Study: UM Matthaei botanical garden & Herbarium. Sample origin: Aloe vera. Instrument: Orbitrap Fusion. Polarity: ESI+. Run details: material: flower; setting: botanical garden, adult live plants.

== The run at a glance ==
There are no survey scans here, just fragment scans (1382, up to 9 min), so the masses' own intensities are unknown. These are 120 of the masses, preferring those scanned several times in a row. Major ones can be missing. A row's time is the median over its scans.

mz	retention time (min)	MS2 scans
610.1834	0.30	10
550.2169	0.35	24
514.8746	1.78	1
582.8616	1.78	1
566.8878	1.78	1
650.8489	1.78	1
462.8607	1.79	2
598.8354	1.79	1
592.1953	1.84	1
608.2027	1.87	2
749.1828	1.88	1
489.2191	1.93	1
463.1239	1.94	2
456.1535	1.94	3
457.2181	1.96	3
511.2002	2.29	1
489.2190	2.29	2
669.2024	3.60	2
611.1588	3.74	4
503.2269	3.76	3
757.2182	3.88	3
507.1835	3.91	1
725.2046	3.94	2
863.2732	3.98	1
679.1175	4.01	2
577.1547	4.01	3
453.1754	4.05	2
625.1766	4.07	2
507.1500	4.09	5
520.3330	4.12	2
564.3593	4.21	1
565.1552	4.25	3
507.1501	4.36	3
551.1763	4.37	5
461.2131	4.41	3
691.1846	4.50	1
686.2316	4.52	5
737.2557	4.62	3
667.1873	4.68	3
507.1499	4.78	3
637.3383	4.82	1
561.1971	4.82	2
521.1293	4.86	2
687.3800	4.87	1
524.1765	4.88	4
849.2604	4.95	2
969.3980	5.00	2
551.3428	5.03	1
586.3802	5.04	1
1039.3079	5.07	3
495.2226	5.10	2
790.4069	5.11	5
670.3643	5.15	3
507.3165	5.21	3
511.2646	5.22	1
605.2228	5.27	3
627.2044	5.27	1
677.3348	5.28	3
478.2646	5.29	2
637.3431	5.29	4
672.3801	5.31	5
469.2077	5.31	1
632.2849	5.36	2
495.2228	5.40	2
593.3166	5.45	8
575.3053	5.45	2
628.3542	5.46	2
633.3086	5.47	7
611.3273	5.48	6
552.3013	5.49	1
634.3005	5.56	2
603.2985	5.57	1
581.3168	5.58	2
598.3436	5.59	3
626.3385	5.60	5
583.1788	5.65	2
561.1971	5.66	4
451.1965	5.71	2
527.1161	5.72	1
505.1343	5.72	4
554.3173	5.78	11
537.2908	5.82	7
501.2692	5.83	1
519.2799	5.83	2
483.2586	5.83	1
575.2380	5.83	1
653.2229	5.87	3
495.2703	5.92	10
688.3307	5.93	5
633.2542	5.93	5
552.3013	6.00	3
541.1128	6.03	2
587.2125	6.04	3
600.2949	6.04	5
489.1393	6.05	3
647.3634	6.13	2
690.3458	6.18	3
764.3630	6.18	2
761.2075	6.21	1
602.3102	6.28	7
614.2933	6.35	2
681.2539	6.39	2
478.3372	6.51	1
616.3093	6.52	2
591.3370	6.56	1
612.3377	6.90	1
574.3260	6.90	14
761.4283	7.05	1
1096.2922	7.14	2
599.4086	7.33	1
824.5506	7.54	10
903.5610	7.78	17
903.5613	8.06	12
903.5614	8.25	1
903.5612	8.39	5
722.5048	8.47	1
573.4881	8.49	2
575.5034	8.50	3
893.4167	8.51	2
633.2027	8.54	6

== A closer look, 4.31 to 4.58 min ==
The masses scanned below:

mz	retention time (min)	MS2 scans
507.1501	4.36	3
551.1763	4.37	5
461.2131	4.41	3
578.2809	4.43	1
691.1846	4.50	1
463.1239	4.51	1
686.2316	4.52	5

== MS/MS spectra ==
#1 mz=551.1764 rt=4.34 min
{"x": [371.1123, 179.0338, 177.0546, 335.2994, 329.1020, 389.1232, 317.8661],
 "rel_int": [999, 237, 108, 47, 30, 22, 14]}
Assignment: Composition C26H31O13+; not identified further.
Peaks:
371.1123 C20H19O7+ (loss of C6H12O6)
179.0338 C9H7O4+
177.0546 C10H9O3+

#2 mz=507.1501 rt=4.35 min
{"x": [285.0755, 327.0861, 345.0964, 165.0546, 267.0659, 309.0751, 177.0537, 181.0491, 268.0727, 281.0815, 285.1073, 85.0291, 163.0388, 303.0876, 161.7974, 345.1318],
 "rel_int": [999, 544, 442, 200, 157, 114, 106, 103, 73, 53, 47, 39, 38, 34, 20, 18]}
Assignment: Likely formula C24H26O12 ([M+H]+, ion C24H27O12+).
Ranked candidates for C24H26O12 [M+H]+:
dihydroisocoumarin glucoside, CC(=O)c1c(CC2Cc3cc(O)cc(O)c3C(=O)O2)cc(O)cc1OC1OC(CO)C(O)C(O)C1O: 0.08
CC(=O)c1c(O)cc(O)cc1CC1Cc2cc(OC3OC(CO)C(O)C(O)C3O)cc(O)c2C(=O)O1: 0.08
other: 0.84
Peaks:
345.0964 C18H17O7+ (loss of C6H10O5)
327.0861 C18H15O6+ (loss of C6H12O6)
309.0751 C18H13O5+ (loss of C6H14O7)
285.0755 C16H13O5+
281.0815 C17H13O4+
267.0659 C16H11O4+
181.0491 C9H9O4+
165.0546 C9H9O3+

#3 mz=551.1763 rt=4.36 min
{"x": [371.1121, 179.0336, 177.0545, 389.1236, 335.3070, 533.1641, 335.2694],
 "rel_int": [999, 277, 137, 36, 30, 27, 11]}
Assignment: Composition C26H31O13+; not identified further.
Peaks:
371.1121 C20H19O7+ (loss of C6H12O6)
179.0336 C9H7O4+
177.0545 C10H9O3+

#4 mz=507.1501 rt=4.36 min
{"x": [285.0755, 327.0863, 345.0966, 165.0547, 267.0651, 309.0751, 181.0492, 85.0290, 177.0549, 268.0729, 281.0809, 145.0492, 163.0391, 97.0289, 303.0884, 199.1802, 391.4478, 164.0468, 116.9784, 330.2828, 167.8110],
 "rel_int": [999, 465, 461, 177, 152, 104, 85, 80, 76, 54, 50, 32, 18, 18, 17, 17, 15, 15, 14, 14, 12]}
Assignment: Likely formula C24H26O12 ([M+H]+, ion C24H27O12+).
Ranked candidates for C24H26O12 [M+H]+:
dihydroisocoumarin glucoside, CC(=O)c1c(CC2Cc3cc(O)cc(O)c3C(=O)O2)cc(O)cc1OC1OC(CO)C(O)C(O)C1O: 0.08
CC(=O)c1c(O)cc(O)cc1CC1Cc2cc(OC3OC(CO)C(O)C(O)C3O)cc(O)c2C(=O)O1: 0.08
other: 0.84
Peaks:
345.0966 C18H17O7+ (loss of C6H10O5)
327.0863 C18H15O6+ (loss of C6H12O6)
309.0751 C18H13O5+ (loss of C6H14O7)
285.0755 C16H13O5+
281.0809 C17H13O4+
267.0651 C16H11O4+
181.0492 C9H9O4+
177.0549 C10H9O3+
165.0547 C9H9O3+
85.0290 C4H5O2+

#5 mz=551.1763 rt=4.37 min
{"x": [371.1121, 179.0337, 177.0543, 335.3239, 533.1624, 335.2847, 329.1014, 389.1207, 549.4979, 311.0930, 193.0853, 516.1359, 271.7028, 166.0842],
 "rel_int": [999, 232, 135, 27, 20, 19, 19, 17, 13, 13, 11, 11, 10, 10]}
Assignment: Likely formula C26H30O13 ([M+H]+, ion C26H31O13+).
Peaks:
371.1121 C20H19O7+ (loss of C6H12O6)
179.0337 C9H7O4+
177.0543 C10H9O3+

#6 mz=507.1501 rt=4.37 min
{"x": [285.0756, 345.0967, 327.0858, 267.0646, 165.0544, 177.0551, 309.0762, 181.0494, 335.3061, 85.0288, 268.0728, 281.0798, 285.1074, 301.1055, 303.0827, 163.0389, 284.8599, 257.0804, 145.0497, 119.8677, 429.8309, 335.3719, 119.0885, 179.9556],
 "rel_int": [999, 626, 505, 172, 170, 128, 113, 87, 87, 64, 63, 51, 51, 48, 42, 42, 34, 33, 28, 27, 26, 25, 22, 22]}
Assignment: Likely formula C24H26O12 ([M+H]+, ion C24H27O12+).
Ranked candidates for C24H26O12 [M+H]+:
dihydroisocoumarin glucoside, CC(=O)c1c(CC2Cc3cc(O)cc(O)c3C(=O)O2)cc(O)cc1OC1OC(CO)C(O)C(O)C1O: 0.08
CC(=O)c1c(O)cc(O)cc1CC1Cc2cc(OC3OC(CO)C(O)C(O)C3O)cc(O)c2C(=O)O1: 0.08
other: 0.84
Peaks:
345.0967 C18H17O7+ (loss of C6H10O5)
327.0858 C18H15O6+ (loss of C6H12O6)
309.0762 C18H13O5+ (loss of C6H14O7)
285.0756 C16H13O5+
281.0798 C17H13O4+
267.0646 C16H11O4+
181.0494 C9H9O4+
177.0551 C10H9O3+
165.0544 C9H9O3+
163.0389 C9H7O3+
85.0288 C4H5O2+

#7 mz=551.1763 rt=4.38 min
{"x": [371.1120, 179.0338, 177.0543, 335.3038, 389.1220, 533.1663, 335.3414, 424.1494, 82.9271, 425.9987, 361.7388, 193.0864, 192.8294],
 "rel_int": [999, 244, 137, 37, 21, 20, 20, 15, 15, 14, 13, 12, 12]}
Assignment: Composition C26H31O13+; not identified further.
Peaks:
371.1120 C20H19O7+ (loss of C6H12O6)
179.0338 C9H7O4+
177.0543 C10H9O3+

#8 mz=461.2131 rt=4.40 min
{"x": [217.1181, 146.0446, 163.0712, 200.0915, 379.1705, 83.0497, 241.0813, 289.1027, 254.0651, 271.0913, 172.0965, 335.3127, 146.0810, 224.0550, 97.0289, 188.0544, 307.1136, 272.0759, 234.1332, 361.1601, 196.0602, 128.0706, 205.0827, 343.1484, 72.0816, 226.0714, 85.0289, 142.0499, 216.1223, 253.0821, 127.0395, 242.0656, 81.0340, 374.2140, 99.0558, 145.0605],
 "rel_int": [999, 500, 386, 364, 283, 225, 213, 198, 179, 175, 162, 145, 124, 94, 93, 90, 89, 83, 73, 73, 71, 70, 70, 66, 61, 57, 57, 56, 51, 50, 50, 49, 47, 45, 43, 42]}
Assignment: Tentative formulas, best first: C20H33N2O10+, score 0.50. If C20H33N2O10+: fragments: 379.1705 C15H27N2O9+, 361.1601 C15H25N2O8+, 307.1136 C11H19N2O8+, 289.1027 C11H17N2O7+, 272.0759 C11H14NO7+, 254.0651 C11H12NO6+, 253.0821 C11H13N2O5+, 242.0656 C10H12NO6+, 241.0813 C10H13N2O5+, 234.1332 C10H20NO5+, 226.0714 C10H12NO5+, 224.0550 C10H10NO5+, 217.1181 C9H17N2O4+, 216.1223 C10H18NO4+, 205.0827 C7H13N2O5+, 200.0915 C9H14NO4+, 196.0602 C9H10NO4+, 172.0965 C8H14NO3+, 163.0712 C5H11N2O4+, 146.0810 C6H12NO3+, 146.0446 C5H8NO4+, 145.0605 C5H9N2O3+, 142.0499 C6H8NO3+, 128.0706 C6H10NO2+, 127.0395 C6H7O3+, 99.0558 C4H7N2O+, 97.0289 C5H5O2+, 85.0289 C4H5O2+, 83.0497 C5H7O+, 81.0340 C5H5O+, 72.0816 C4H10N+.

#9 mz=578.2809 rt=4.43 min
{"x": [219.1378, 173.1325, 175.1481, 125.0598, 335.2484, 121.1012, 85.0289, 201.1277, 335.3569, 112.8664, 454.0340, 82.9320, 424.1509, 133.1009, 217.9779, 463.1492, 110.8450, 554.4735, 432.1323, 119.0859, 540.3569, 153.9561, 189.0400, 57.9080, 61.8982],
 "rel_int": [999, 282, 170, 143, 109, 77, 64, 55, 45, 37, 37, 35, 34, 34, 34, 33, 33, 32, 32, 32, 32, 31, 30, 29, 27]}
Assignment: Likely formula C26H40O13 ([M+NH4]+, ion C26H44NO13+).
Peaks:
219.1378 C14H19O2+
201.1277 C14H17O+
175.1481 C13H19+
173.1325 C13H17+
125.0598 C7H9O2+
121.1012 C9H13+
85.0289 C4H5O2+

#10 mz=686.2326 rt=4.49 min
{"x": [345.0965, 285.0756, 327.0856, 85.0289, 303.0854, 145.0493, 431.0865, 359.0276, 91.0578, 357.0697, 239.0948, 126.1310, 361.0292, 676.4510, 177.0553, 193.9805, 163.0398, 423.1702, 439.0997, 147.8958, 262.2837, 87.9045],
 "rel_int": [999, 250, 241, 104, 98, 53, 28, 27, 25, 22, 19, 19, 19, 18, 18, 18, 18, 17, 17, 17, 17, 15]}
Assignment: Likely formula C30H36O17 ([M+NH4]+, ion C30H40NO17+).
Peaks:
345.0965 C18H17O7+
327.0856 C18H15O6+
303.0854 C16H15O6+
285.0756 C16H13O5+
145.0493 C6H9O4+
85.0289 C4H5O2+

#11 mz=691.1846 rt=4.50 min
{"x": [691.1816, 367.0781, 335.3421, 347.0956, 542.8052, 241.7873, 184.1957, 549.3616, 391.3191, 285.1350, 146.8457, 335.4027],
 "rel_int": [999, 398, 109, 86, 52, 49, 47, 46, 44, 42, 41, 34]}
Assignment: Elutes with scan 10, and together they fit one molecule, C30H36O17, as [M+NH4]+ there and [M+Na]+ here. That would make the ion C30H36NaO17+.
Peaks:
691.1816 precursor
367.0781 C18H16NaO7+
347.0956 C12H20NaO10+
285.1350 C14H21O6+

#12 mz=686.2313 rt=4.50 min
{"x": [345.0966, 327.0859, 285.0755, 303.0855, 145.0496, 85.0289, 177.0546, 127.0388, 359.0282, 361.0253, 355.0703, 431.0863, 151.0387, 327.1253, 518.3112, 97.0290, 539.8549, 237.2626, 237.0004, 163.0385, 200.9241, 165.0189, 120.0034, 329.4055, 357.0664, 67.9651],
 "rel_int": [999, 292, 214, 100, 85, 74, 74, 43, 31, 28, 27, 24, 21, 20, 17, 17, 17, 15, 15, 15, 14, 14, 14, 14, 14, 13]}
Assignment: Likely formula C30H36O17 ([M+NH4]+, ion C30H40NO17+).
Peaks:
345.0966 C18H17O7+
327.0859 C18H15O6+
303.0855 C16H15O6+
285.0755 C16H13O5+
177.0546 C10H9O3+
145.0496 C6H9O4+
127.0388 C6H7O3+
85.0289 C4H5O2+

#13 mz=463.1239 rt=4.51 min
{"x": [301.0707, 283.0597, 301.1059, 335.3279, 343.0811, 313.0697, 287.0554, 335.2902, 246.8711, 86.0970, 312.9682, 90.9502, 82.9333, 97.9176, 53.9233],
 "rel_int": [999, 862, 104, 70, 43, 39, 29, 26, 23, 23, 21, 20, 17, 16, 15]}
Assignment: Composition C22H23O11+; not identified further.
Peaks:
343.0811 C18H15O7+ (loss of C4H8O4)
301.1059 C17H17O5+ (loss of C5H6O6)
301.0707 C16H13O6+ (loss of C6H10O5)
283.0597 C16H11O5+ (loss of C6H12O6)

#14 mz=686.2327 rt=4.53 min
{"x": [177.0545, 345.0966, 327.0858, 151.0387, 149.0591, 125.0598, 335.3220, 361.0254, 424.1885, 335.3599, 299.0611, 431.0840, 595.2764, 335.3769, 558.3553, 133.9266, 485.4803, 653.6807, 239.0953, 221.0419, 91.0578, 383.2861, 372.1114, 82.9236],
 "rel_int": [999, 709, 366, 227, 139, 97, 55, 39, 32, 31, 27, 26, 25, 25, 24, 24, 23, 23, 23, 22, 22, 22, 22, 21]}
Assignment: Likely formula C30H36O17 ([M+NH4]+, ion C30H40NO17+).
Peaks:
345.0966 C18H17O7+
327.0858 C18H15O6+
177.0545 C10H9O3+
151.0387 C8H7O3+
149.0591 C9H9O2+
125.0598 C7H9O2+

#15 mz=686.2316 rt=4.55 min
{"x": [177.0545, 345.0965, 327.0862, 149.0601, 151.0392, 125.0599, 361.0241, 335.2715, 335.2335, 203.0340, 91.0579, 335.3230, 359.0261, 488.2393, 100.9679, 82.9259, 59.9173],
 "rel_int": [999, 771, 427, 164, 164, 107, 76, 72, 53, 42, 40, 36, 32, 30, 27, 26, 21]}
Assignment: Likely formula C30H36O17 ([M+NH4]+, ion C30H40NO17+).
Peaks:
361.0241 C9H13O15+
345.0965 C18H17O7+
327.0862 C18H15O6+
203.0340 C11H7O4+
177.0545 C10H9O3+
151.0392 C8H7O3+
149.0601 C9H9O2+
125.0599 C7H9O2+

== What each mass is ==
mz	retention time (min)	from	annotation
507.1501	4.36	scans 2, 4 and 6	probably C24H26O12 [M+H]+
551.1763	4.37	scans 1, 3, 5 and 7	probably C26H30O13 [M+H]+
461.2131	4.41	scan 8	unknown
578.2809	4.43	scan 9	probably C26H40O13 [M+NH4]+
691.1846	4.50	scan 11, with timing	probably [M+Na]+ of the molecule that gives 686.2316 (C30H36O17)
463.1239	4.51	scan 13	C22H23O11+
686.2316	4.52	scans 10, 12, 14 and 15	probably C30H36O17 [M+NH4]+

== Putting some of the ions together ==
- At 4.52 min, 2 masses probably come from one molecule, C30H36O17: 686.2316 [M+NH4]+ and 691.1846 [M+Na]+.